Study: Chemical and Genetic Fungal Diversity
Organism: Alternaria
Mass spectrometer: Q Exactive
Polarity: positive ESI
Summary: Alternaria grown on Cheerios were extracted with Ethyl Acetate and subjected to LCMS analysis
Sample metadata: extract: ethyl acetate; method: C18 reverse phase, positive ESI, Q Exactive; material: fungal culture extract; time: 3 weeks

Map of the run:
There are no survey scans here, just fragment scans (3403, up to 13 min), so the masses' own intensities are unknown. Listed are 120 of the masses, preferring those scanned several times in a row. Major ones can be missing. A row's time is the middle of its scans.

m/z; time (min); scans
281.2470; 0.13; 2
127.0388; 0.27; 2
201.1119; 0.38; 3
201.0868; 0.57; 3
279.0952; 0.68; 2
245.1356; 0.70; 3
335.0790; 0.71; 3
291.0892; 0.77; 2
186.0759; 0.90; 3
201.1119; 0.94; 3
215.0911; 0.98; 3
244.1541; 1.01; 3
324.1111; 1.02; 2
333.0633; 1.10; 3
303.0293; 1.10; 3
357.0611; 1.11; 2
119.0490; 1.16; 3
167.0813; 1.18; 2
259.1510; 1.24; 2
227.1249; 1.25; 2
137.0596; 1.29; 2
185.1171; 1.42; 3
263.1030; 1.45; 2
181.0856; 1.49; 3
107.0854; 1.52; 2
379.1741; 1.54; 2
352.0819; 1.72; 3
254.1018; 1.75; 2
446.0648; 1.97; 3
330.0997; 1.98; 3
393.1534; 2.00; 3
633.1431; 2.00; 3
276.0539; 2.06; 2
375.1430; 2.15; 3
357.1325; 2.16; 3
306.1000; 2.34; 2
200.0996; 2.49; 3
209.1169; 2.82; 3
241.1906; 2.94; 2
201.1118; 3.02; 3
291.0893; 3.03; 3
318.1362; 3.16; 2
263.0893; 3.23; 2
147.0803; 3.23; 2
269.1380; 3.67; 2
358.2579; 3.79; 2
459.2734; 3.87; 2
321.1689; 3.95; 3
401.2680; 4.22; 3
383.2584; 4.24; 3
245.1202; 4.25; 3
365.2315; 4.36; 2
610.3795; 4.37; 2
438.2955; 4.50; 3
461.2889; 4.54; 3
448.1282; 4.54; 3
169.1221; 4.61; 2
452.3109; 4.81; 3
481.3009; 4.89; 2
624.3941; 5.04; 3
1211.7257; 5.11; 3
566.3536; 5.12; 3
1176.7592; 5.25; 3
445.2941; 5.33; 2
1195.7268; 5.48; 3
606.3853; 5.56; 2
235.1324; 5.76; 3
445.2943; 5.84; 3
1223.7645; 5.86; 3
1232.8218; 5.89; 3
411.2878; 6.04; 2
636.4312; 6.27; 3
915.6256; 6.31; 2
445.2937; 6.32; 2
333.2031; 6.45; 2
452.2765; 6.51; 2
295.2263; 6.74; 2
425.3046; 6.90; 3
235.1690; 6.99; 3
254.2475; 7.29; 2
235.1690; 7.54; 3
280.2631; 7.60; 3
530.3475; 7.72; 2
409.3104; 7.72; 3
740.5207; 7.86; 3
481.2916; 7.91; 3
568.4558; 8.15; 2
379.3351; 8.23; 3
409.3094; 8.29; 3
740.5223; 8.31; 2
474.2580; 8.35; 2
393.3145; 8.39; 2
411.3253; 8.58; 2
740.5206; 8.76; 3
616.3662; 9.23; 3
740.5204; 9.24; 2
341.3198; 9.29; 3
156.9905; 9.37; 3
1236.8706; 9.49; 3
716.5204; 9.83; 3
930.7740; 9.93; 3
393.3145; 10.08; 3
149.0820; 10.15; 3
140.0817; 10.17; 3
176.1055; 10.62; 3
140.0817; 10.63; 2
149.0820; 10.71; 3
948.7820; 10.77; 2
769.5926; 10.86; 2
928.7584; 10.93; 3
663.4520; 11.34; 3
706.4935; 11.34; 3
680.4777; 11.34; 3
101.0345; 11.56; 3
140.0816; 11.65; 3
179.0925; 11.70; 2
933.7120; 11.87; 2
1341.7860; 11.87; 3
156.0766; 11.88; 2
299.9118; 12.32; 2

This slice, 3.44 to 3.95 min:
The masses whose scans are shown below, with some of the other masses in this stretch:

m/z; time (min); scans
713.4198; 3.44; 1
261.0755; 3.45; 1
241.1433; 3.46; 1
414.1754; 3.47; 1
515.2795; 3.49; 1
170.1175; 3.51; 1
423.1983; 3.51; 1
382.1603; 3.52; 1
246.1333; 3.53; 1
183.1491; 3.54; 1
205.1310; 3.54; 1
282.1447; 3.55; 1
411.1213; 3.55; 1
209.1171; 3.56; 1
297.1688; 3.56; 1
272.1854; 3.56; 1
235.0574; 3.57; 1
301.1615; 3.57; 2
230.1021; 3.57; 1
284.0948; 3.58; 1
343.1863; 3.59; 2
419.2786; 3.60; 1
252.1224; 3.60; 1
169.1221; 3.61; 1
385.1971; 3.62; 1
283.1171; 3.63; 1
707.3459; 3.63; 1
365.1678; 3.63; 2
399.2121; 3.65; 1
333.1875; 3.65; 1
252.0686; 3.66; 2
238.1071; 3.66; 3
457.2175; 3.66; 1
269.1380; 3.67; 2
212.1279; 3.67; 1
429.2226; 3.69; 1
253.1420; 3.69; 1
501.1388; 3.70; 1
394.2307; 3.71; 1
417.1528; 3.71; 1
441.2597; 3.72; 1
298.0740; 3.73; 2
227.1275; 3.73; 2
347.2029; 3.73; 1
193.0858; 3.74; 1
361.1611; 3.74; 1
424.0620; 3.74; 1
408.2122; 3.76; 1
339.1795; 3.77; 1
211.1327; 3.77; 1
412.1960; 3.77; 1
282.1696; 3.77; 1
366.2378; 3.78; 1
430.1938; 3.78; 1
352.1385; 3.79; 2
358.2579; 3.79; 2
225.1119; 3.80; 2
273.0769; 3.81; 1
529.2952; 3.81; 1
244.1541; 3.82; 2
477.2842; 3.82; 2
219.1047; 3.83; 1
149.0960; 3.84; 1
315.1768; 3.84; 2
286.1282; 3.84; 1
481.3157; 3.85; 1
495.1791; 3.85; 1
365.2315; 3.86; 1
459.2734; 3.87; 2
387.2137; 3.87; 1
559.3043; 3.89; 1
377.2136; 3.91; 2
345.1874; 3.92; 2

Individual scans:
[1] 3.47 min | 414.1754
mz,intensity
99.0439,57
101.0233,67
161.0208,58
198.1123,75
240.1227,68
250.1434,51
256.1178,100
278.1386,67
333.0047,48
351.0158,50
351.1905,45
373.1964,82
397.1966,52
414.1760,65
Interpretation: Ion C19H28NO9+, likely [M+H]+ of C19H27NO9; structure open. A better scan would help confirm this.
Peak formulas, by exact mass:
  99.0439 = C5H7O2+
  101.0233 = C4H5O3+
  198.1123 = C10H16NO3+
  240.1227 = C12H18NO4+
  250.1434 = C14H20NO3+
  256.1178 = C12H18NO5+
  278.1386 = C15H20NO4+
  414.1760 = C19H28NO9+ (precursor)

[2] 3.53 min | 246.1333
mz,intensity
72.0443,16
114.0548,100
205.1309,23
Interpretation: Ion C11H20NO5+, likely [M+H]+ of C11H19NO5; structure open.
Peak formulas, by exact mass:
  72.0443 = C3H6NO+
  114.0548 = C5H8NO2+

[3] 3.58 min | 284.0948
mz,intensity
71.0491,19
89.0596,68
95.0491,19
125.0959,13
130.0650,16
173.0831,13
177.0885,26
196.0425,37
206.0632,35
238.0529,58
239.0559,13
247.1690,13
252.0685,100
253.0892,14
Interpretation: Candidate ion formulas, none certain: C13H18NO4S+ 0.57. The first would be C13H17NO4S as [M+H]+. Assuming C13H18NO4S+: assigned ions: 252.0685 C12H14NO3S+, 238.0529 C11H12NO3S+, 206.0632 C11H12NOS+, 196.0425 C9H10NO2S+, 130.0650 C9H8N+, 125.0959 C8H13O+, 95.0491 C6H7O+, 89.0596 C4H9O2+, 71.0491 C4H7O+. Losses from the precursor: CH4O to 252.0685, C2H6O to 238.0529.

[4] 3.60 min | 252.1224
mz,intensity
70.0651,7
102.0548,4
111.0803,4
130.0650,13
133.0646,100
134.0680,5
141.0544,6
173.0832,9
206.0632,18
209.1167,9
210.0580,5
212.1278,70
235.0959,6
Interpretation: Ion formula C13H18NO4+; adduct and structure open.
Peak formulas, by exact mass:
  70.0651 = C4H8N+
  102.0548 = C4H8NO2+
  111.0803 = C7H11O+
  130.0650 = C9H8N+
  133.0646 = C9H9O+
  141.0544 = C7H9O3+
  209.1167 = C12H17O3+
  235.0959 = C13H15O4+

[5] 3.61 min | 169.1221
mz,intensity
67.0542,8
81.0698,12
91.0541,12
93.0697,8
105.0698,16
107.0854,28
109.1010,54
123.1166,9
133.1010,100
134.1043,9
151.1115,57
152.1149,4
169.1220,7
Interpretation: Ion formula C10H17O2+; adduct and structure open. Likely class: Lactones.
Peak formulas, by exact mass:
  67.0542 = C5H7+
  81.0698 = C6H9+
  91.0541 = C7H7+
  93.0697 = C7H9+
  105.0698 = C8H9+
  107.0854 = C8H11+
  109.1010 = C8H13+
  123.1166 = C9H15+
  133.1010 = C10H13+
  151.1115 = C10H15O+
  169.1220 = C10H17O2+ (precursor)

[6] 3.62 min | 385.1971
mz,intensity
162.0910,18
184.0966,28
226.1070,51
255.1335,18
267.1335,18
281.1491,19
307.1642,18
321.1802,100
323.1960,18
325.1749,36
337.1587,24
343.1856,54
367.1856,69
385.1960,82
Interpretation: Ion C18H29N2O7+, likely [M+H]+ of C18H28N2O7; structure open. Likely class: Carboxylic acids and derivatives.
Peak formulas, by exact mass:
  162.0910 = C10H12NO+
  184.0966 = C9H14NO3+
  226.1070 = C11H16NO4+
  255.1335 = C12H19N2O4+
  267.1335 = C13H19N2O4+
  281.1491 = C14H21N2O4+
  307.1642 = C16H23N2O4+
  321.1802 = C17H25N2O4+
  323.1960 = C17H27N2O4+
  325.1749 = C16H25N2O5+
  343.1856 = C16H27N2O6+
  367.1856 = C18H27N2O6+
  385.1960 = C18H29N2O7+ (precursor)

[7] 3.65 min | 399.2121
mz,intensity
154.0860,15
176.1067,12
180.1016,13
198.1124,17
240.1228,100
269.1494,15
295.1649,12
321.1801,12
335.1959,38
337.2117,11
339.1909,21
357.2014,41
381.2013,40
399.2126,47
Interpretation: Ion C19H31N2O7+, likely [M+H]+ of C19H30N2O7; structure open.
Peak formulas, by exact mass:
  154.0860 = C8H12NO2+
  176.1067 = C11H14NO+
  180.1016 = C10H14NO2+
  198.1124 = C10H16NO3+
  240.1228 = C12H18NO4+
  269.1494 = C13H21N2O4+
  295.1649 = C15H23N2O4+
  321.1801 = C17H25N2O4+
  335.1959 = C18H27N2O4+
  337.2117 = C18H29N2O4+
  339.1909 = C17H27N2O5+
  357.2014 = C17H29N2O6+
  381.2013 = C19H29N2O6+
  399.2126 = C19H31N2O7+ (precursor)

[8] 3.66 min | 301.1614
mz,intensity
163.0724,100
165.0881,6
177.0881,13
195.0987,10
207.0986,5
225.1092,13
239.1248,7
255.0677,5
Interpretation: Ion C11H21N6O4+, likely [M+H]+ of C11H20N6O4; structure open.
Candidates, with the chance of each:
  COCNc1nc(N(CO)COC)nc(N(CO)COC)n1 as [M+H-H2O]+: 0.18
  COCNc1nc(NC(C)=O)nc(N(COC)COC)n1 as [M+H]+: 0.07
  COCN(CO)c1nc(NCO)nc(N(COC)COC)n1 as [M+H-H2O]+: 0.06
  COCNc1nc(N(C)COC)nc(N(C=O)COC)n1 as [M+H]+: 0.04
  not listed: 0.65
Peak formulas, by exact mass:
  163.0724 = C6H7N6+
  165.0881 = C6H9N6+
  195.0987 = C7H11N6O+
  207.0986 = C8H11N6O+
  225.1092 = C8H13N6O2+
  239.1248 = C9H15N6O2+

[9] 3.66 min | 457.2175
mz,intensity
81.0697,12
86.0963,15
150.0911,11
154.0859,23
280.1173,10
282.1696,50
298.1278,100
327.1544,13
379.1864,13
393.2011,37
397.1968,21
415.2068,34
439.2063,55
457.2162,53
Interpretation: Ion C21H33N2O9+, likely [M+H]+ of C21H32N2O9; structure open. Likely class: Carboxylic acids and derivatives.
Peak formulas, by exact mass:
  81.0697 = C6H9+
  86.0963 = C5H12N+
  150.0911 = C9H12NO+
  154.0859 = C8H12NO2+
  280.1173 = C14H18NO5+
  282.1696 = C15H24NO4+
  298.1278 = C14H20NO6+
  327.1544 = C15H23N2O6+
  379.1864 = C19H27N2O6+
  393.2011 = C20H29N2O6+
  397.1968 = C19H29N2O7+
  415.2068 = C19H31N2O8+
  439.2063 = C21H31N2O8+
  457.2162 = C21H33N2O9+ (precursor)

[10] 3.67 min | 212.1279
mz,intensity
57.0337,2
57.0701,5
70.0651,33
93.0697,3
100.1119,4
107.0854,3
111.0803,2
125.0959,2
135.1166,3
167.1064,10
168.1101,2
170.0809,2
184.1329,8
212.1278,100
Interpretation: Ion formula C11H18NO3+; adduct and structure open.
Peak formulas, by exact mass:
  57.0337 = C3H5O+
  57.0701 = C4H9+
  70.0651 = C4H8N+
  93.0697 = C7H9+
  100.1119 = C6H14N+
  107.0854 = C8H11+
  111.0803 = C7H11O+
  125.0959 = C8H13O+
  135.1166 = C10H15+
  167.1064 = C10H15O2+
  170.0809 = C8H12NO3+
  184.1329 = C10H18NO2+
  212.1278 = C11H18NO3+ (precursor)

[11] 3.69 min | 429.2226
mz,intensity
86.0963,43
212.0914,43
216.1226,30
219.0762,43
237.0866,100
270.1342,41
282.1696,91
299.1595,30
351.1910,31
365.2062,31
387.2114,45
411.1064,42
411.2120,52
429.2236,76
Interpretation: Best ion formula, uncertain: C20H33N2O8+.
Peak formulas, by exact mass:
  86.0963 = C5H12N+
  212.0914 = C10H14NO4+
  216.1226 = C10H18NO4+
  219.0762 = C11H11N2O3+
  237.0866 = C11H13N2O4+
  270.1342 = C13H20NO5+
  282.1696 = C15H24NO4+
  299.1595 = C14H23N2O5+
  351.1910 = C18H27N2O5+
  365.2062 = C19H29N2O5+
  387.2114 = C18H31N2O7+
  411.2120 = C20H31N2O7+
  429.2236 = C20H33N2O8+ (precursor)

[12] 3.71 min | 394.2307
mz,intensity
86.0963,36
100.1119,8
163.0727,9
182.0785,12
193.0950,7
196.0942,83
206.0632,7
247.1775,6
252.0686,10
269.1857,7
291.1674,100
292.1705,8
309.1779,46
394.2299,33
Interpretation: Ion C18H33N3NaO5+, likely [M+Na]+ of C18H33N3O5; structure open.
Peak formulas, by exact mass:
  86.0963 = C5H12N+
  100.1119 = C6H14N+
  163.0727 = C8H12NaO2+
  182.0785 = C7H13NNaO3+
  193.0950 = C8H14N2NaO2+
  196.0942 = C8H15NNaO3+
  247.1775 = C13H24N2NaO+
  269.1857 = C14H25N2O3+
  291.1674 = C14H24N2NaO3+
  309.1779 = C14H26N2NaO4+
  394.2299 = C18H33N3NaO5+ (precursor)

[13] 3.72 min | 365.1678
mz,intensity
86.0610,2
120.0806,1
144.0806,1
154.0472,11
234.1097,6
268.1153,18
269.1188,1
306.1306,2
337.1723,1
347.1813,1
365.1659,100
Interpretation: Ion C16H26N2NaO6+, likely [M+Na]+ of C16H26N2O6; structure open. Likely class: Carboxylic acids and derivatives.
Peak formulas, by exact mass:
  120.0806 = C8H10N+
  144.0806 = C10H10N+
  154.0472 = C5H9NNaO3+
  234.1097 = C11H17NNaO3+
  268.1153 = C11H19NNaO5+
  306.1306 = C14H21NNaO5+
  337.1723 = C15H26N2NaO5+
  365.1659 = C16H26N2NaO6+ (precursor)

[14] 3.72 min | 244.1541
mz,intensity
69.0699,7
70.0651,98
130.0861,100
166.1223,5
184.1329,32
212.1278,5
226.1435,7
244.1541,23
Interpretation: Level 3: related to the [M+H]+ ion of 3-hydroxypentanoyl proline, CCC(O)CC(=O)N1CCCC1C(=O)O, with +C2H4 (+28.0313 Da). So [M+H]+ of C12H21NO4. The link is tentative.
Peak formulas, by exact mass:
  70.0651 = C4H8N+
  130.0861 = C6H12NO2+
  166.1223 = C10H16NO+
  184.1329 = C10H18NO2+
  212.1278 = C11H18NO3+
  226.1435 = C12H20NO3+
  244.1541 = C12H22NO4+ (precursor)

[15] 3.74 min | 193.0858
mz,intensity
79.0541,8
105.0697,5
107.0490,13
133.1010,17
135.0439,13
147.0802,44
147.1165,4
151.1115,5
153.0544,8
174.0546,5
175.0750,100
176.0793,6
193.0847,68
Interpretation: Ion C11H13O3+, likely [M+H]+ of C11H12O3; structure open.
Candidates for C11H12O3 [M+H]+, with the chance of each:
  5-Methylmellein, Cc1ccc(O)c2c1CC(C)OC2=O: 0.13
  8-methoxy-3-methyl-3,4-dihydro-1H-2-benzopyran-1-one, COc1cccc2c1C(=O)OC(C)C2: 0.13
  8-hydroxy-3,7-dimethyl-3,4-dihydroisochromen-1-one, Cc1ccc2c(c1O)C(=O)OC(C)C2: 0.05
  8-hydroxy-3,6-dimethyl-3,4-dihydroisochromen-1-one, Cc1cc(O)c2c(c1)CC(C)OC2=O: 0.05
  not listed: 0.64
Peak formulas, by exact mass:
  79.0541 = C6H7+
  105.0697 = C8H9+
  107.0490 = C7H7O+
  135.0439 = C8H7O2+
  147.0802 = C10H11O+
  153.0544 = C8H9O3+
  175.0750 = C11H11O2+
  193.0847 = C11H13O3+ (precursor)

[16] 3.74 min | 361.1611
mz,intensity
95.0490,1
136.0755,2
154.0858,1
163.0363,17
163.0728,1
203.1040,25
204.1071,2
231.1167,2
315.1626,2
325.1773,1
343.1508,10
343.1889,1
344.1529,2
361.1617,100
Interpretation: Ion C18H26NaO6+, likely [M+Na]+ of C18H26O6; structure open.
Peak formulas, by exact mass:
  95.0490 = C6H7O+
  163.0363 = C7H8NaO3+
  163.0728 = C8H12NaO2+
  203.1040 = C11H16NaO2+
  343.1508 = C18H24NaO5+
  361.1617 = C18H26NaO6+ (precursor)

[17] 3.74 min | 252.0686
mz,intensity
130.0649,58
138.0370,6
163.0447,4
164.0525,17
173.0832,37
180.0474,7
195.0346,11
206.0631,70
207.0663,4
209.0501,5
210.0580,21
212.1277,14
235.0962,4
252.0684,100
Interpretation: Ion C12H14NO3S+, likely [M+H]+ of C12H13NO3S; structure open.
Peak formulas, by exact mass:
  130.0649 = C9H8N+
  138.0370 = C7H8NS+
  164.0525 = C9H10NS+
  173.0832 = C11H11NO+•
  180.0474 = C9H10NOS+
  195.0346 = C9H9NO2S+•
  206.0631 = C11H12NOS+
  210.0580 = C10H12NO2S+
  252.0684 = C12H14NO3S+ (precursor)

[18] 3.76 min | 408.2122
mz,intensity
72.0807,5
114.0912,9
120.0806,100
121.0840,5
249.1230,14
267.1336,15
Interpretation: Ion C20H30N3O6+, likely [M+H]+ of C20H29N3O6; structure open.
Candidates for C20H29N3O6 [M+H]+, with the chance of each:
  CC(=O)NC(C(=O)NC(Cc1ccccc1)C(=O)NC(C(=O)O)C(C)O)C(C)C (in silico): 0.15
  not listed: 0.85
Peak formulas, by exact mass:
  72.0807 = C4H10N+
  114.0912 = C6H12NO+
  120.0806 = C8H10N+
  249.1230 = C13H17N2O3+
  267.1336 = C13H19N2O4+

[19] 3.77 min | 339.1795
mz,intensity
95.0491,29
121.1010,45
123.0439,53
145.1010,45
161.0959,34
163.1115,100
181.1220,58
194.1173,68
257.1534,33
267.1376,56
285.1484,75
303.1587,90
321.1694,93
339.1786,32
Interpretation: Elutes with scan 16, and the two masses fit one molecule, C18H26O6, as [M+Na]+ there and [M+H]+ here. So this ion is probably C18H27O6+.
Peak formulas, by exact mass:
  95.0491 = C6H7O+
  121.1010 = C9H13+
  123.0439 = C7H7O2+
  145.1010 = C11H13+
  161.0959 = C11H13O+
  163.1115 = C11H15O+
  181.1220 = C11H17O2+
  257.1534 = C17H21O2+
  267.1376 = C18H19O2+
  285.1484 = C18H21O3+
  303.1587 = C18H23O4+
  321.1694 = C18H25O5+
  339.1786 = C18H27O6+ (precursor)

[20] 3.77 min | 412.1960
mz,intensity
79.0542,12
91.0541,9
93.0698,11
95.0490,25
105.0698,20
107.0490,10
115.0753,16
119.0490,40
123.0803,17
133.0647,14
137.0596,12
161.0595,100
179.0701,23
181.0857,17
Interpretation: Ion C20H30NO8+, likely [M+NH4]+ of C20H26O8; structure open.
Candidates for C20H26O8 [M+NH4]+, with the chance of each:
  CC(=O)CC1CCC(=O)C=CC(=O)OC(CC(C)=O)CCC(O)C=CC(=O)O1: 0.22
  not listed: 0.78
Peak formulas, by exact mass:
  79.0542 = C6H7+
  91.0541 = C7H7+
  93.0698 = C7H9+
  95.0490 = C6H7O+
  105.0698 = C8H9+
  107.0490 = C7H7O+
  115.0753 = C6H11O2+
  119.0490 = C8H7O+
  123.0803 = C8H11O+
  133.0647 = C9H9O+
  137.0596 = C8H9O2+
  161.0595 = C10H9O2+
  179.0701 = C10H11O3+
  181.0857 = C10H13O3+

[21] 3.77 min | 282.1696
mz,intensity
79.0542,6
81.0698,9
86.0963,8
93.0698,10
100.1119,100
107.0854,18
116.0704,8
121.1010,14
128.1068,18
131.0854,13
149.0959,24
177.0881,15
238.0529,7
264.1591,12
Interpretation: Ion formula C15H24NO4+; adduct and structure open. Likely class: Carboxylic acids and derivatives.
Peak formulas, by exact mass:
  79.0542 = C6H7+
  81.0698 = C6H9+
  86.0963 = C5H12N+
  93.0698 = C7H9+
  100.1119 = C6H14N+
  107.0854 = C8H11+
  116.0704 = C5H10NO2+
  121.1010 = C9H13+
  128.1068 = C7H14NO+
  131.0854 = C10H11+
  149.0959 = C10H13O+
  264.1591 = C15H22NO3+

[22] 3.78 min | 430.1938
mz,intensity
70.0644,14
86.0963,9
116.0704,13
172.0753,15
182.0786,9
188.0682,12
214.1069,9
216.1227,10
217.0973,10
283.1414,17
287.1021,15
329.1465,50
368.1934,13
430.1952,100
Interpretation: Comes out with scan 18, and the two masses fit one molecule, C20H29N3O6, as [M+H]+ there and [M+Na]+ here. That would make the ion C20H29N3NaO6+.
Peak formulas, by exact mass:
  70.0644 = C4H8N+
  86.0963 = C5H12N+
  116.0704 = C5H10NO2+
  172.0753 = C11H10NO+
  182.0786 = C7H13NNaO3+
  188.0682 = C9H11NNaO2+
  214.1069 = C10H16NO4+
  216.1227 = C10H18NO4+
  217.0973 = C12H13N2O2+
  283.1414 = C15H20N2NaO2+
  287.1021 = C15H15N2O4+
  329.1465 = C16H22N2NaO4+
  368.1934 = C19H27N3NaO3+
  430.1952 = C20H29N3NaO6+ (precursor)

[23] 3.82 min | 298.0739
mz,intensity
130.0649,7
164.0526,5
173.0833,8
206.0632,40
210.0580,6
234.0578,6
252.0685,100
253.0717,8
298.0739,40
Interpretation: Ion formula C13H16NO5S+; adduct and structure open.
Peak formulas, by exact mass:
  130.0649 = C9H8N+
  164.0526 = C9H10NS+
  206.0632 = C11H12NOS+
  210.0580 = C10H12NO2S+
  234.0578 = C12H12NO2S+
  252.0685 = C12H14NO3S+
  298.0739 = C13H16NO5S+ (precursor)

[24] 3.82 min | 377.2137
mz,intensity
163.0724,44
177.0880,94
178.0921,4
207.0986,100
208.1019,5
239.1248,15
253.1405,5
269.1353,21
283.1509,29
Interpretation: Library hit: COCN(CO)c1nc(N(COC)COC)nc(N(COC)COC)n1; C14H28N6O6; [M+H]+.
Peak formulas, by exact mass:
  163.0724 = C6H7N6+
  177.0880 = C7H9N6+
  207.0986 = C8H11N6O+
  283.1509 = C11H19N6O3+

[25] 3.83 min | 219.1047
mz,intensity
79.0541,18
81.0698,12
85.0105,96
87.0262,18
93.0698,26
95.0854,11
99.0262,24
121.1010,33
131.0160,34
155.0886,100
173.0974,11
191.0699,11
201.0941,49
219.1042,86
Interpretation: Ion formula C10H19O3S+; adduct and structure open.
Peak formulas, by exact mass:
  79.0541 = C6H7+
  81.0698 = C6H9+
  85.0105 = C4H5S+
  87.0262 = C4H7S+
  93.0698 = C7H9+
  95.0854 = C7H11+
  99.0262 = C5H7S+
  121.1010 = C9H13+
  131.0160 = C5H7O2S+
  155.0886 = C9H15S+
  201.0941 = C10H17O2S+
  219.1042 = C10H19O3S+ (precursor)

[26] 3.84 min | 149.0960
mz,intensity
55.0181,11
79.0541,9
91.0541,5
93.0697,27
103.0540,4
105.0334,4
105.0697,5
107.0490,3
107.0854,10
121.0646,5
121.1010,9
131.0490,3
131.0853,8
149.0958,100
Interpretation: Ion formula C10H13O+; adduct and structure open.
Peak formulas, by exact mass:
  55.0181 = C3H3O+
  79.0541 = C6H7+
  91.0541 = C7H7+
  93.0697 = C7H9+
  103.0540 = C8H7+
  105.0334 = C7H5O+
  105.0697 = C8H9+
  107.0490 = C7H7O+
  107.0854 = C8H11+
  121.0646 = C8H9O+
  121.1010 = C9H13+
  131.0853 = C10H11+
  149.0958 = C10H13O+ (precursor)

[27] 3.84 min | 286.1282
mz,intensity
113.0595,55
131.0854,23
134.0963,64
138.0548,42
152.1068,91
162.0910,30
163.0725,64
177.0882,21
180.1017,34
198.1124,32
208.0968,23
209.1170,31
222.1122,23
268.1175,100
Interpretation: Ion C13H20NO6+, likely [M+H]+ of C13H19NO6; structure open.
Peak formulas, by exact mass:
  113.0595 = C6H9O2+
  131.0854 = C10H11+
  134.0963 = C9H12N+
  138.0548 = C7H8NO2+
  152.1068 = C9H14NO+
  162.0910 = C10H12NO+
  180.1017 = C10H14NO2+
  198.1124 = C10H16NO3+
  208.0968 = C11H14NO3+
  209.1170 = C12H17O3+
  222.1122 = C12H16NO3+
  268.1175 = C13H18NO5+

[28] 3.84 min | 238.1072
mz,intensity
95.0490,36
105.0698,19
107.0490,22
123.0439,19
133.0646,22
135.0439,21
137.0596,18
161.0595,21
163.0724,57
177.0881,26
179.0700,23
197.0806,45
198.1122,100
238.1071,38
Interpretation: Ion formula C12H16NO4+; adduct and structure open.
Peak formulas, by exact mass:
  95.0490 = C6H7O+
  105.0698 = C8H9+
  107.0490 = C7H7O+
  123.0439 = C7H7O2+
  133.0646 = C9H9O+
  135.0439 = C8H7O2+
  137.0596 = C8H9O2+
  161.0595 = C10H9O2+
  179.0700 = C10H11O3+
  197.0806 = C10H13O4+
  238.1071 = C12H16NO4+ (precursor)

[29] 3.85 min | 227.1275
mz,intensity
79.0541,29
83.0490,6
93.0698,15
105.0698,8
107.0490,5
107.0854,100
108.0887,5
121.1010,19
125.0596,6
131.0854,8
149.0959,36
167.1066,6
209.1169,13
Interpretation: Ion C12H19O4+, likely [M+H]+ of C12H18O4; structure open.
Peak formulas, by exact mass:
  79.0541 = C6H7+
  83.0490 = C5H7O+
  93.0698 = C7H9+
  105.0698 = C8H9+
  107.0490 = C7H7O+
  107.0854 = C8H11+
  121.1010 = C9H13+
  125.0596 = C7H9O2+
  131.0854 = C10H11+
  149.0959 = C10H13O+
  167.1066 = C10H15O2+
  209.1169 = C12H17O3+

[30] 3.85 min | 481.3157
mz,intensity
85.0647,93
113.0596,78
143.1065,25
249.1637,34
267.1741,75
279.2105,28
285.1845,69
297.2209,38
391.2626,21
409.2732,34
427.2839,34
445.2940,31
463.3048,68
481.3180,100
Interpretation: Ion C27H45O7+, likely [M+H]+ of C27H44O7; structure open. Likely class: Steroids and steroid derivatives.
Peak formulas, by exact mass:
  85.0647 = C5H9O+
  113.0596 = C6H9O2+
  143.1065 = C8H15O2+
  249.1637 = C19H21+
  391.2626 = C27H35O2+
  409.2732 = C27H37O3+
  427.2839 = C27H39O4+
  445.2940 = C27H41O5+
  463.3048 = C27H43O6+
  481.3180 = C27H45O7+ (precursor)

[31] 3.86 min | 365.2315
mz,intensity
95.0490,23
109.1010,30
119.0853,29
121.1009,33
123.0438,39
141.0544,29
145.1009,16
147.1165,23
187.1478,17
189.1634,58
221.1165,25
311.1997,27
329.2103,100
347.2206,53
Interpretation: Ion formula C21H33O5+; adduct and structure open.
Peak formulas, by exact mass:
  95.0490 = C6H7O+
  109.1010 = C8H13+
  119.0853 = C9H11+
  121.1009 = C9H13+
  123.0438 = C7H7O2+
  141.0544 = C7H9O3+
  145.1009 = C11H13+
  147.1165 = C11H15+
  187.1478 = C14H19+
  189.1634 = C14H21+
  221.1165 = C13H17O3+
  311.1997 = C21H27O2+
  329.2103 = C21H29O3+
  347.2206 = C21H31O4+

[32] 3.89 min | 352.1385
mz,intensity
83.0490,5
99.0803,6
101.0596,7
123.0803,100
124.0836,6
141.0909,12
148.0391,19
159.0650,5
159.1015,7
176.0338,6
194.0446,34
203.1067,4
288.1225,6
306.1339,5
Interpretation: Ion C17H22NO7+, likely [M+H]+ of C17H21NO7; structure open.
Peak formulas, by exact mass:
  83.0490 = C5H7O+
  99.0803 = C6H11O+
  101.0596 = C5H9O2+
  123.0803 = C8H11O+
  141.0909 = C8H13O2+
  148.0391 = C8H6NO2+
  159.0650 = C7H11O4+
  159.1015 = C8H15O3+
  176.0338 = C9H6NO3+
  194.0446 = C9H8NO4+
  203.1067 = C13H15O2+
  288.1225 = C16H18NO4+
  306.1339 = C16H20NO5+

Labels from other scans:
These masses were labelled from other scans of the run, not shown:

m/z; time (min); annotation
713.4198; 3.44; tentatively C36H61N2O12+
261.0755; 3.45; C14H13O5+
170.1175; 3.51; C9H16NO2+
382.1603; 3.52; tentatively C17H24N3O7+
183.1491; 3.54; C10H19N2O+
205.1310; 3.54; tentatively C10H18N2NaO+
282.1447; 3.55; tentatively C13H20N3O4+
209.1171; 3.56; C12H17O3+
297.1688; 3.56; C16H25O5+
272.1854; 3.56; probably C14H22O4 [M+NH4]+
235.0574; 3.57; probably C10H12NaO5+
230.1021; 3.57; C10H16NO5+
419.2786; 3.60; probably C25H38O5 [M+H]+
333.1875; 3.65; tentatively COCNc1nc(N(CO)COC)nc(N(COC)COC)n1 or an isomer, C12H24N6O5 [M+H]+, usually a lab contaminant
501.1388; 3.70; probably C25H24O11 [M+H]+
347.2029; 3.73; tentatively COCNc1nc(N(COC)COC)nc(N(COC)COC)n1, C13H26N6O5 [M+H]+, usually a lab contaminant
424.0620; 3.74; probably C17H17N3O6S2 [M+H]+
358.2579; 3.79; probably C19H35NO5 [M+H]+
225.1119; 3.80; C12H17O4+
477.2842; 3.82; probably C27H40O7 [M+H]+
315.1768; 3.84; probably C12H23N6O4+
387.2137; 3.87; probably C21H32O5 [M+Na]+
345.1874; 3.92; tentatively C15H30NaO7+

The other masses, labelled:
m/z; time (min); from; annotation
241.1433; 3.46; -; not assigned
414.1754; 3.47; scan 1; probably C19H27NO9 [M+H]+
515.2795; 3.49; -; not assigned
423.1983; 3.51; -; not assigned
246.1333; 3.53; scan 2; probably C11H19NO5 [M+H]+
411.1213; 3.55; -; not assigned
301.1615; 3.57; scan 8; probably C11H20N6O4 [M+H]+
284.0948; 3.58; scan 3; not assigned
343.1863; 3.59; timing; probably [M+H]+ of the molecule that gives 365.1678 (C16H26N2O6)
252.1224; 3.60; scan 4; C13H18NO4+
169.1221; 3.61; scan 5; C10H17O2+
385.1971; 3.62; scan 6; probably C18H28N2O7 [M+H]+
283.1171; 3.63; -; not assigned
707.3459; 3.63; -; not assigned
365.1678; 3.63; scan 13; probably C16H26N2O6 [M+Na]+
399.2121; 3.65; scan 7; probably C19H30N2O7 [M+H]+
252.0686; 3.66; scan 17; probably C12H13NO3S [M+H]+
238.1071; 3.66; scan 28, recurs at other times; C12H16NO4+ (perhaps background, or a peak's tail)
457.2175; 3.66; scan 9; probably C21H32N2O9 [M+H]+
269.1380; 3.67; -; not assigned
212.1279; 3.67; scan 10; C11H18NO3+
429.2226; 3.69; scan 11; tentatively C20H33N2O8+
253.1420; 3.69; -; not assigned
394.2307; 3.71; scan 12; probably C18H33N3O5 [M+Na]+
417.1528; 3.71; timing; probably [M+Na]+ of the molecule that gives 412.1960 (C20H26O8)
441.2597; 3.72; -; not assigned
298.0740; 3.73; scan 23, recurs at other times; C13H16NO5S+ (perhaps background, or a peak's tail)
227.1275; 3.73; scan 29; probably C12H18O4 [M+H]+
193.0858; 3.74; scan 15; probably C11H12O3 [M+H]+
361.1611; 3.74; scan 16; probably C18H26O6 [M+Na]+
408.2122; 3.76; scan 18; probably C20H29N3O6 [M+H]+
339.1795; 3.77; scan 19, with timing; probably [M+H]+ of the molecule that gives 361.1611 (C18H26O6)
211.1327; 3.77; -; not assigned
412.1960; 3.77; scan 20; probably C20H26O8 [M+NH4]+
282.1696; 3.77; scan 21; C15H24NO4+
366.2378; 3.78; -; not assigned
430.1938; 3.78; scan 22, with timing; probably [M+Na]+ of the molecule that gives 408.2122 (C20H29N3O6)
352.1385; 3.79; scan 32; probably C17H21NO7 [M+H]+
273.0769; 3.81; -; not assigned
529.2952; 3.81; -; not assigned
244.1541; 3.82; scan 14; probably C12H21NO4 [M+H]+
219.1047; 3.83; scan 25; C10H19O3S+
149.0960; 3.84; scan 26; C10H13O+
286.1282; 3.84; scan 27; probably C13H19NO6 [M+H]+
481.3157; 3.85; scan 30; probably C27H44O7 [M+H]+
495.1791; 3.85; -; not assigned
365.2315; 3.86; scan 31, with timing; probably [M+H]+ of the molecule that gives 387.2137 (C21H32O5)
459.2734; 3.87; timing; probably [M+H-H2O]+ of the molecule that gives 477.2842 (C27H40O7)
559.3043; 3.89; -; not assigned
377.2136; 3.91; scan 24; putatively COCN(CO)c1nc(N(COC)COC)nc(N(COC)COC)n1, C14H28N6O6 [M+H]+, usually a lab contaminant

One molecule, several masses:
- At 3.63 min, 2 masses probably come from one molecule, C16H26N2O6: 365.1678 [M+Na]+ and 343.1863 [M+H]+.
- At 3.74 min, 2 masses probably come from one molecule, C18H26O6: 361.1611 [M+Na]+ and 339.1795 [M+H]+.
- At 3.76 min, 2 masses probably come from one molecule, C20H29N3O6: 408.2122 [M+H]+ and 430.1938 [M+Na]+.
- At 3.77 min, 2 masses probably come from one molecule, C20H26O8: 412.1960 [M+NH4]+ and 417.1528 [M+Na]+.
- At 3.82 min, 2 masses probably come from one molecule, C27H40O7: 477.2842 [M+H]+ and 459.2734 [M+H-H2O]+.
- At 3.87 min, 2 masses probably come from one molecule, C21H32O5: 387.2137 [M+Na]+ and 365.2315 [M+H]+.